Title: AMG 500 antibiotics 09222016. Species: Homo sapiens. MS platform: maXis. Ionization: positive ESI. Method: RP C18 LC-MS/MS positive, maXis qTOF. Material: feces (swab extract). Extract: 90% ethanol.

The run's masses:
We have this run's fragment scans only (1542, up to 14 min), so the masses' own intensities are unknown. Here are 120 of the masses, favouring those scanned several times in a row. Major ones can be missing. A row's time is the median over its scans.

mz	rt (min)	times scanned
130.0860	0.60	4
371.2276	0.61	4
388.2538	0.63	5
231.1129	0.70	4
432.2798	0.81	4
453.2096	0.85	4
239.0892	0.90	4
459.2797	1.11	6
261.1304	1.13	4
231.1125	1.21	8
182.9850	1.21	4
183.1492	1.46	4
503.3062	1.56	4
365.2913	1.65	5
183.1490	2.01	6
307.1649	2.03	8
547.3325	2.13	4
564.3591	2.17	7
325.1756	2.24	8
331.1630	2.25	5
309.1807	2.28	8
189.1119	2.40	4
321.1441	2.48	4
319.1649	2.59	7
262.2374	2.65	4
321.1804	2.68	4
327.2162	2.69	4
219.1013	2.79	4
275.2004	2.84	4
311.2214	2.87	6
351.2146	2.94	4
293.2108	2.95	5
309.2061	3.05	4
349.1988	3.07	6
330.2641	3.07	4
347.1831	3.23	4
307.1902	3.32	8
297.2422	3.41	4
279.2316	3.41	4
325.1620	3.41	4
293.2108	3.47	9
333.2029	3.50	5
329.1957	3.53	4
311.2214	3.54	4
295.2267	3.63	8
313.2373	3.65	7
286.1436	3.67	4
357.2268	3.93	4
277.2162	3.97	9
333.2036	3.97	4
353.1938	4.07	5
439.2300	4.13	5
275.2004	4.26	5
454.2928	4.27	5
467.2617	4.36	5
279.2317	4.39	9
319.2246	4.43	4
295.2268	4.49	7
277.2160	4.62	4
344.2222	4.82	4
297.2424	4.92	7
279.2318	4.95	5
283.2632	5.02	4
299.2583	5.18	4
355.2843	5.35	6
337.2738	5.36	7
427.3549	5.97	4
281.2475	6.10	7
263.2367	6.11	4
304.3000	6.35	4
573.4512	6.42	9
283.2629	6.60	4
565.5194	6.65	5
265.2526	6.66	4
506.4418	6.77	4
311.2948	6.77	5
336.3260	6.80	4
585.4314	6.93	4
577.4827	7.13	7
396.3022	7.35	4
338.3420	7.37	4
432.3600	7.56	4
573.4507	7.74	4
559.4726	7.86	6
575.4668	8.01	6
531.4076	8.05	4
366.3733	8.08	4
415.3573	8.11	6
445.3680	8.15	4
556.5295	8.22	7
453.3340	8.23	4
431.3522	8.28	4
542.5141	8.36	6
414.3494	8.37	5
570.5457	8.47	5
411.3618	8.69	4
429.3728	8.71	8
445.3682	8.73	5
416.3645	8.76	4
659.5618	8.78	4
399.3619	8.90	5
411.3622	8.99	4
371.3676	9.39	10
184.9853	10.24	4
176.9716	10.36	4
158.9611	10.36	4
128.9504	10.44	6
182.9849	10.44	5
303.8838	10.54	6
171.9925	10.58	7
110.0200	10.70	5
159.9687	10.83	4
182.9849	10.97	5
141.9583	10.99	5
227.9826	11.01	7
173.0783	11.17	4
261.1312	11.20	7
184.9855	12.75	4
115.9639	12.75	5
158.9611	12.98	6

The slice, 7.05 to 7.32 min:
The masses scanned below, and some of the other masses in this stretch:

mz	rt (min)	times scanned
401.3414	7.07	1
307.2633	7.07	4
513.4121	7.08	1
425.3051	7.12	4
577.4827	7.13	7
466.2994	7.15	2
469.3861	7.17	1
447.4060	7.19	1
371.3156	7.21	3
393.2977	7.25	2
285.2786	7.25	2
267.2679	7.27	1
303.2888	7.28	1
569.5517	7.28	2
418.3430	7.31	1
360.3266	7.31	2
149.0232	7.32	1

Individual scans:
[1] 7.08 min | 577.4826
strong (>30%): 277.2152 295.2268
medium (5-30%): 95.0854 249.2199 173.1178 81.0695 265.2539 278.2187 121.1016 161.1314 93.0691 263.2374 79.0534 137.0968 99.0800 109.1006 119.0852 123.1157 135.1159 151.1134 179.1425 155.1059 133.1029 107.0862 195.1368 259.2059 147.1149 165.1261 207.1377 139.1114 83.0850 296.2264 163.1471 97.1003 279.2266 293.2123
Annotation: Tentative composition C36H65O5+. A better scan would help confirm this. Estimated probability 0.88.
Annotated peaks: 295.2268 C18H31O3+; 277.2152 C18H29O2+; 263.2374 C18H31O+; 259.2059 C18H27O+; 249.2199 C17H29O+; 207.1377 C13H19O2+; 195.1368 C12H19O2+; 179.1425 C12H19O+; 165.1261 C11H17O+; 163.1471 C12H19+; 161.1314 C12H17+; 155.1059 C9H15O2+; 139.1114 C9H15O+; 137.0968 C9H13O+; 135.1159 C10H15+; 123.1157 C9H15+; 121.1016 C9H13+; 119.0852 C9H11+; 109.1006 C8H13+; 107.0862 C8H11+; 99.0800 C6H11O+; 97.1003 C7H13+; 95.0854 C7H11+; 93.0691 C7H9+; 83.0850 C6H11+; 81.0695 C6H9+; 79.0534 C6H7+

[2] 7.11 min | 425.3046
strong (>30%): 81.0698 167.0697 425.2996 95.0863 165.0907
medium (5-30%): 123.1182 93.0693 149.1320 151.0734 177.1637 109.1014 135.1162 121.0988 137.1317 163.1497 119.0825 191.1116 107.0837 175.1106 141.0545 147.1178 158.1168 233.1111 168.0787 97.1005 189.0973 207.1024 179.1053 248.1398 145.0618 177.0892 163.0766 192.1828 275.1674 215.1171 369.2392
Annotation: Composition C28H41O3+; not identified further. Estimated probability 1.00.
Candidates for C28H40O3 [M+H]+, with the chance of each: COC1=CC(=O)C(C)=C(CC=C(C)CCC=C(C)CCC=C(C)CCC=C(C)C)C1=O (26%); not listed (74%)
Annotated peaks: 425.2996 C28H41O3+ (precursor); 179.1053 C11H15O2+; 177.1637 C13H21+; 175.1106 C12H15O+; 167.0697 C9H11O3+; 165.0907 C10H13O2+; 149.1320 C11H17+; 141.0545 C7H9O3+; 137.1317 C10H17+; 135.1162 C10H15+; 109.1014 C8H13+; 97.1005 C7H13+; 95.0863 C7H11+; 93.0693 C7H9+; 81.0698 C6H9+

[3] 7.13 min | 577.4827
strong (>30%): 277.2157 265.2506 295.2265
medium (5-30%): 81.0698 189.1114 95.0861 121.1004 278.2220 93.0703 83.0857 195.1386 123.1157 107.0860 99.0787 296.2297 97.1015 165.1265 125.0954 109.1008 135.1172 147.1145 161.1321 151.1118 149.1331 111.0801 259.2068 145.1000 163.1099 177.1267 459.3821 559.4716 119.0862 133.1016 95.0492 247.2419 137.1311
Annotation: Tentative composition C36H65O5+. Estimated probability 0.63.
Annotated peaks: 559.4716 C36H63O4+ loss of H2O; 459.3821 C30H51O3+ loss of C6H14O2; 295.2265 C18H31O3+; 277.2157 C18H29O2+; 247.2419 C18H31+; 189.1114 C9H17O4+; 177.1267 C12H17O+; 165.1265 C11H17O+; 161.1321 C12H17+; 151.1118 C10H15O+; 149.1331 C11H17+; 145.1000 C11H13+; 135.1172 C10H15+; 133.1016 C10H13+; 125.0954 C8H13O+; 123.1157 C9H15+; 121.1004 C9H13+; 111.0801 C7H11O+; 109.1008 C8H13+; 107.0860 C8H11+; 97.1015 C7H13+; 95.0861 C7H11+; 95.0492 C6H7O+; 93.0703 C7H9+; 83.0857 C6H11+; 81.0698 C6H9+

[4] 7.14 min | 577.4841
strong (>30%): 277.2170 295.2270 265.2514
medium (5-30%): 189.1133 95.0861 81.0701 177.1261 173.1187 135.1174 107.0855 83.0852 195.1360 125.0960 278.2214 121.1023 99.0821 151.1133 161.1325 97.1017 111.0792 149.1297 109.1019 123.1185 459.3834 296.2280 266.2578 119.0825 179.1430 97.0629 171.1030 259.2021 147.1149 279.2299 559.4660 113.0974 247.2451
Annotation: Composition C36H65O5+; not identified further. A better scan would help confirm this. Estimated probability 0.92.
Annotated peaks: 459.3834 C30H51O3+ loss of C6H14O2; 295.2270 C18H31O3+; 279.2299 C18H31O2+; 265.2514 C18H33O+; 179.1430 C12H19O+; 177.1261 C12H17O+; 161.1325 C12H17+; 135.1174 C10H15+; 125.0960 C8H13O+; 111.0792 C7H11O+; 109.1019 C8H13+; 107.0855 C8H11+; 97.1017 C7H13+; 95.0861 C7H11+; 83.0852 C6H11+; 81.0701 C6H9+

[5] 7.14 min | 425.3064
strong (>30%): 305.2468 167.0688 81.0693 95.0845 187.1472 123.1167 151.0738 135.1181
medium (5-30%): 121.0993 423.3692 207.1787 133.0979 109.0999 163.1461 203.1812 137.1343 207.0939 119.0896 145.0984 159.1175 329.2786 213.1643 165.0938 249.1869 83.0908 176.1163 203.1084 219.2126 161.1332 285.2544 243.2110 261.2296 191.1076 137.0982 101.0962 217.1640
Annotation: Composition C28H41O3+; not identified further. A better scan would help confirm this.

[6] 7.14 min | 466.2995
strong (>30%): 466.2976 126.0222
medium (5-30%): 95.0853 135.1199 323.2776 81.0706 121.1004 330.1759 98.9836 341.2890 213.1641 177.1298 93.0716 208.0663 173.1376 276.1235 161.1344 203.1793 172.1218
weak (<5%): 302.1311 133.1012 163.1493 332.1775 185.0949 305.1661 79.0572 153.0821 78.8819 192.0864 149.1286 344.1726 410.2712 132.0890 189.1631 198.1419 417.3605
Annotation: Likely Taurolithocholic acid, CC(CCC(=O)NCCS(=O)(=O)O)C1CCC2C3CCC4CC(O)CCC4(C)C3CCC12C or a close isomer (C26H45NO5S, [M+H-H2O]+). Estimated probability 0.75.
Candidates for C26H45NO5S [M+H-H2O]+, with the chance of each: Taurolithocholic acid, CC(CCC(=O)NCCS(=O)(=O)O)C1CCC2C3CCC4CC(O)CCC4(C)C3CCC12C (26%); CC(CCC(=O)NCCS(=O)(=O)O)C1CCC2C3C(O)CC4CCCCC4(C)C3CCC12C (4%); not listed (70%)
Annotated peaks: 466.2976 C26H44NO4S+ (precursor); 410.2712 C23H40NO3S+ loss of C3H4O; 276.1235 C15H18NO4+; 213.1641 C16H21+; 203.1793 C15H23+; 189.1631 C14H21+; 185.0949 C13H13O+; 177.1298 C9H21OS+; 133.1012 C10H13+; 126.0222 C2H8NO3S+; 121.1004 C9H13+; 95.0853 C7H11+; 81.0706 C6H9+

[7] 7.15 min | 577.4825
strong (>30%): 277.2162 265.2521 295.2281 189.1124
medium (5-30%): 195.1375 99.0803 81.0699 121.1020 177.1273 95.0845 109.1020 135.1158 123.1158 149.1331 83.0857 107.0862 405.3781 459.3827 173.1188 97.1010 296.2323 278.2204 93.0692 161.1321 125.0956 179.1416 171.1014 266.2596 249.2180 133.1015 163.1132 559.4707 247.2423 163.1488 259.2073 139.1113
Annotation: Tentative composition C36H65O5+. Estimated probability 0.63.
Annotated peaks: 559.4707 C36H63O4+ loss of H2O; 459.3827 C30H51O3+ loss of C6H14O2; 277.2162 C18H29O2+; 265.2521 C18H33O+; 247.2423 C18H31+; 195.1375 C12H19O2+; 189.1124 C9H17O4+; 179.1416 C12H19O+; 177.1273 C12H17O+; 171.1014 C9H15O3+; 161.1321 C12H17+; 139.1113 C9H15O+; 135.1158 C10H15+; 133.1015 C10H13+; 125.0956 C8H13O+; 123.1158 C9H15+; 107.0862 C8H11+; 99.0803 C6H11O+; 97.1010 C7H13+; 95.0845 C7H11+; 93.0692 C7H9+; 83.0857 C6H11+; 81.0699 C6H9+

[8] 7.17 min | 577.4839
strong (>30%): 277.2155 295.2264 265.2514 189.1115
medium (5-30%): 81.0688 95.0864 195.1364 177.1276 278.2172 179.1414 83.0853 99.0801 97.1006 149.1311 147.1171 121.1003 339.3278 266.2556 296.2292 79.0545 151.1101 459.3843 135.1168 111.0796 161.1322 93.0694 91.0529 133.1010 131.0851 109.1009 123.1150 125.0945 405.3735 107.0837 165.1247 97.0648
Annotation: Tentative composition C36H65O5+. Estimated probability 0.63.
Annotated peaks: 459.3843 C30H51O3+ loss of C6H14O2; 405.3735 C27H49O2+ loss of C9H16O3; 295.2264 C18H31O3+; 277.2155 C18H29O2+; 265.2514 C18H33O+; 189.1115 C9H17O4+; 177.1276 C12H17O+; 161.1322 C12H17+; 147.1171 C11H15+; 135.1168 C10H15+; 133.1010 C10H13+; 131.0851 C10H11+; 121.1003 C9H13+; 111.0796 C7H11O+; 109.1009 C8H13+; 99.0801 C6H11O+; 97.1006 C7H13+; 97.0648 C6H9O+; 93.0694 C7H9+; 83.0853 C6H11+; 81.0688 C6H9+; 79.0545 C6H7+

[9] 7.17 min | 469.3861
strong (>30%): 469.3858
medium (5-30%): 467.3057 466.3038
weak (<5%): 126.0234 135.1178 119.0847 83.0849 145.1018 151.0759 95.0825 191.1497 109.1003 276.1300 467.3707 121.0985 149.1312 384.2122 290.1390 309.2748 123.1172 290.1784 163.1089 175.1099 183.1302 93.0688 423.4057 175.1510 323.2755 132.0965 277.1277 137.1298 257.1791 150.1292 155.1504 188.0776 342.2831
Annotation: Tentative composition C26H54NaO5+. This ion alone may not settle the call.

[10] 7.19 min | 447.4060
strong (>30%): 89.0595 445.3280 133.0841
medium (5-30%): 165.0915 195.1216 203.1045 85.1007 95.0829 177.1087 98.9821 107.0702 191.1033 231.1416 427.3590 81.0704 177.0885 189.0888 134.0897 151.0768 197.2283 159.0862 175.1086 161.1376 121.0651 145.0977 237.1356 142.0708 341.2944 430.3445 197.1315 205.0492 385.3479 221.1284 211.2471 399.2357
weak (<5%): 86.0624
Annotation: Tentative composition C26H55O5+. A better scan would help confirm this.

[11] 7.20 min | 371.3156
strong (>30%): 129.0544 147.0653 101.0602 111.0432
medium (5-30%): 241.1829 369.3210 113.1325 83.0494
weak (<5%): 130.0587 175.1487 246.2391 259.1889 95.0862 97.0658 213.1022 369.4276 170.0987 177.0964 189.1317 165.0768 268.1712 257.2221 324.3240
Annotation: [M+H]+ of C22H42O4, probably Di(2-ethylhexyl) adipate, CCCCC(CC)COC(=O)CCCCC(=O)OCC(CC)CCCC. Estimated probability 0.71.
Candidates for C22H42O4 [M+H]+, with the chance of each: Di(2-ethylhexyl) adipate, CCCCC(CC)COC(=O)CCCCC(=O)OCC(CC)CCCC (71%); bis(2,2,4-trimethylpentyl) hexanedioate, CC(C)CC(C)(C)COC(=O)CCCCC(=O)OCC(C)(C)CC(C)C (5%); Dioctyl adipate, CCCCCCCCOC(=O)CCCCC(=O)OCCCCCCCC (4%); not listed (20%)
Annotated peaks: 147.0653 C6H11O4+; 129.0544 C6H9O3+; 113.1325 C8H17+ (*CC(CC)CCCC); 111.0432 C6H7O2+; 101.0602 C5H9O2+; 83.0494 C5H7O+

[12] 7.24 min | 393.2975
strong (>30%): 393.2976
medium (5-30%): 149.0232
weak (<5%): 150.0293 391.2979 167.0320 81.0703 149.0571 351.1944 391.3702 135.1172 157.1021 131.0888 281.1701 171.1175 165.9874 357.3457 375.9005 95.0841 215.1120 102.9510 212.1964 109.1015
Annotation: Comes out with scan 11, and together they fit one molecule, C22H42O4, as [M+H]+ there and [M+Na]+ here. That would make the ion C22H42NaO4+.

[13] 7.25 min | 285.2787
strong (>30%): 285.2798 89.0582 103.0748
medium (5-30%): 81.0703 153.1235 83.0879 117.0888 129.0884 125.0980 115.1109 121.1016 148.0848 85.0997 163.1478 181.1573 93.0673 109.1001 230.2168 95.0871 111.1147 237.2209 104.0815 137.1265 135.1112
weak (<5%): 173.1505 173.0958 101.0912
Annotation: Ion C18H37O2+, likely [M+H]+ of C18H36O2; structure open.

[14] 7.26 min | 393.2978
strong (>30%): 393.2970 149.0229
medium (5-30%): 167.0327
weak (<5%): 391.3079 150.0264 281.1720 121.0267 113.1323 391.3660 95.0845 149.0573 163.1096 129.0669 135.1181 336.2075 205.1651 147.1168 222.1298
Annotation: Comes out with scan 11, and together they fit one molecule, C22H42O4, as [M+H]+ there and [M+Na]+ here. That would make the ion C22H42NaO4+.

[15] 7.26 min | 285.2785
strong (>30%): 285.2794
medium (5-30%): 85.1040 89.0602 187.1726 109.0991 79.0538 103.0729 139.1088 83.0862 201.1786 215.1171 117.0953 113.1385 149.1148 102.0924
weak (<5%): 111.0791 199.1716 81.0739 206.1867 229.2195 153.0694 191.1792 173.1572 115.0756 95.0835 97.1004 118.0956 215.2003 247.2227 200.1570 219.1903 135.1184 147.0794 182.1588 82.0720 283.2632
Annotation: Composition C18H37O2+; not identified further.

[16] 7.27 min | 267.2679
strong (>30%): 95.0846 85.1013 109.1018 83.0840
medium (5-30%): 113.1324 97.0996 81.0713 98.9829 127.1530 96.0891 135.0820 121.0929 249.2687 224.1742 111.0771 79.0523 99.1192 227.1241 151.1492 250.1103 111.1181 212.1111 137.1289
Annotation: Composition C18H35O+; not identified further. This ion alone may not settle the call. Estimated probability 0.96.
Annotated peaks: 113.1324 C8H17+ loss of C10H18O; 109.1018 C8H13+ loss of C10H22O; 95.0846 C7H11+ loss of C11H24O; 85.1013 C6H13+ loss of C12H22O

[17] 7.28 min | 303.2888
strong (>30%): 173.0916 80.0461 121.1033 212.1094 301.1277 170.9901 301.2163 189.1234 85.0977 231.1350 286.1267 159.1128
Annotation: Tentative composition C18H39O3+. This ion alone may not settle the call. Much of the strong signal is not assigned to this ion.

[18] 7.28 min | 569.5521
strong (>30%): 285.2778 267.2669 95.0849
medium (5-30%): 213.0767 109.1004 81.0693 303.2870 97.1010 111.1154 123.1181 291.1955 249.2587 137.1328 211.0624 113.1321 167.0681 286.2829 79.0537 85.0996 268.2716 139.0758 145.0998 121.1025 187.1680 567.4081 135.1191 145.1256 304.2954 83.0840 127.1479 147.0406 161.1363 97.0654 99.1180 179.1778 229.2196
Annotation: Elutes with scan 13, and the two masses fit one molecule, C18H36O2, as [M+H]+ there and [2M+H]+ here. That would make the ion C36H73O4+.
Annotated peaks: 285.2778 C18H37O2+; 267.2669 C18H35O+; 187.1680 C11H23O2+; 139.0758 C8H11O2+; 137.1328 C10H17+; 127.1479 C9H19+; 113.1321 C8H17+; 109.1004 C8H13+; 97.1010 C7H13+; 97.0654 C6H9O+; 95.0849 C7H11+; 81.0693 C6H9+; 79.0537 C6H7+

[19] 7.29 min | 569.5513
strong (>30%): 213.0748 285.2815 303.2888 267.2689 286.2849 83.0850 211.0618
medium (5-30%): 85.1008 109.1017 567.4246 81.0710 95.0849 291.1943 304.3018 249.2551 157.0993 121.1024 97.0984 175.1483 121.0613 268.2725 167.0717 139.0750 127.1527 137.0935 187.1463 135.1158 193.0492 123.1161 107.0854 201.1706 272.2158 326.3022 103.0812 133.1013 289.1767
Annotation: Comes out with scan 13, and together they fit one molecule, C18H36O2, as [M+H]+ there and [2M+H]+ here. The ion is then C36H73O4+.

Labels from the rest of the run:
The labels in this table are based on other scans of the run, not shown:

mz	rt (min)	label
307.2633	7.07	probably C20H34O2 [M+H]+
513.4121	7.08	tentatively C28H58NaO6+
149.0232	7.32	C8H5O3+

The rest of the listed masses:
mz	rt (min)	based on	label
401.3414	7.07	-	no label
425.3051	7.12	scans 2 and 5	C28H41O3+
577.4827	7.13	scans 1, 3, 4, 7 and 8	tentatively C36H65O5+
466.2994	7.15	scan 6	likely Taurolithocholic acid or an isomer, C26H45NO5S [M+H-H2O]+
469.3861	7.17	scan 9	tentatively C26H54NaO5+
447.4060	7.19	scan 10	tentatively C26H55O5+
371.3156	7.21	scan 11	likely Di(2-ethylhexyl) adipate, C22H42O4 [M+H]+, usually a lab contaminant
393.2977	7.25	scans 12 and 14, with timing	probably [M+Na]+ of the molecule that gives 371.3156 (likely Di(2-ethylhexyl) adipate), usually a lab contaminant
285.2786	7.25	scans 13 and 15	probably C18H36O2 [M+H]+
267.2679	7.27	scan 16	probably C18H35O+
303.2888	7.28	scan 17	tentatively C18H39O3+ (the spectrum may be mixed)
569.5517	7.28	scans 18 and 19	tentatively C36H73O4+
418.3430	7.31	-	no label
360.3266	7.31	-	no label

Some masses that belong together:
- At 7.21 min, 2 masses probably come from one molecule, likely Di(2-ethylhexyl) adipate (C22H42O4), usually a lab contaminant: 371.3156 [M+H]+ and 393.2977 [M+Na]+.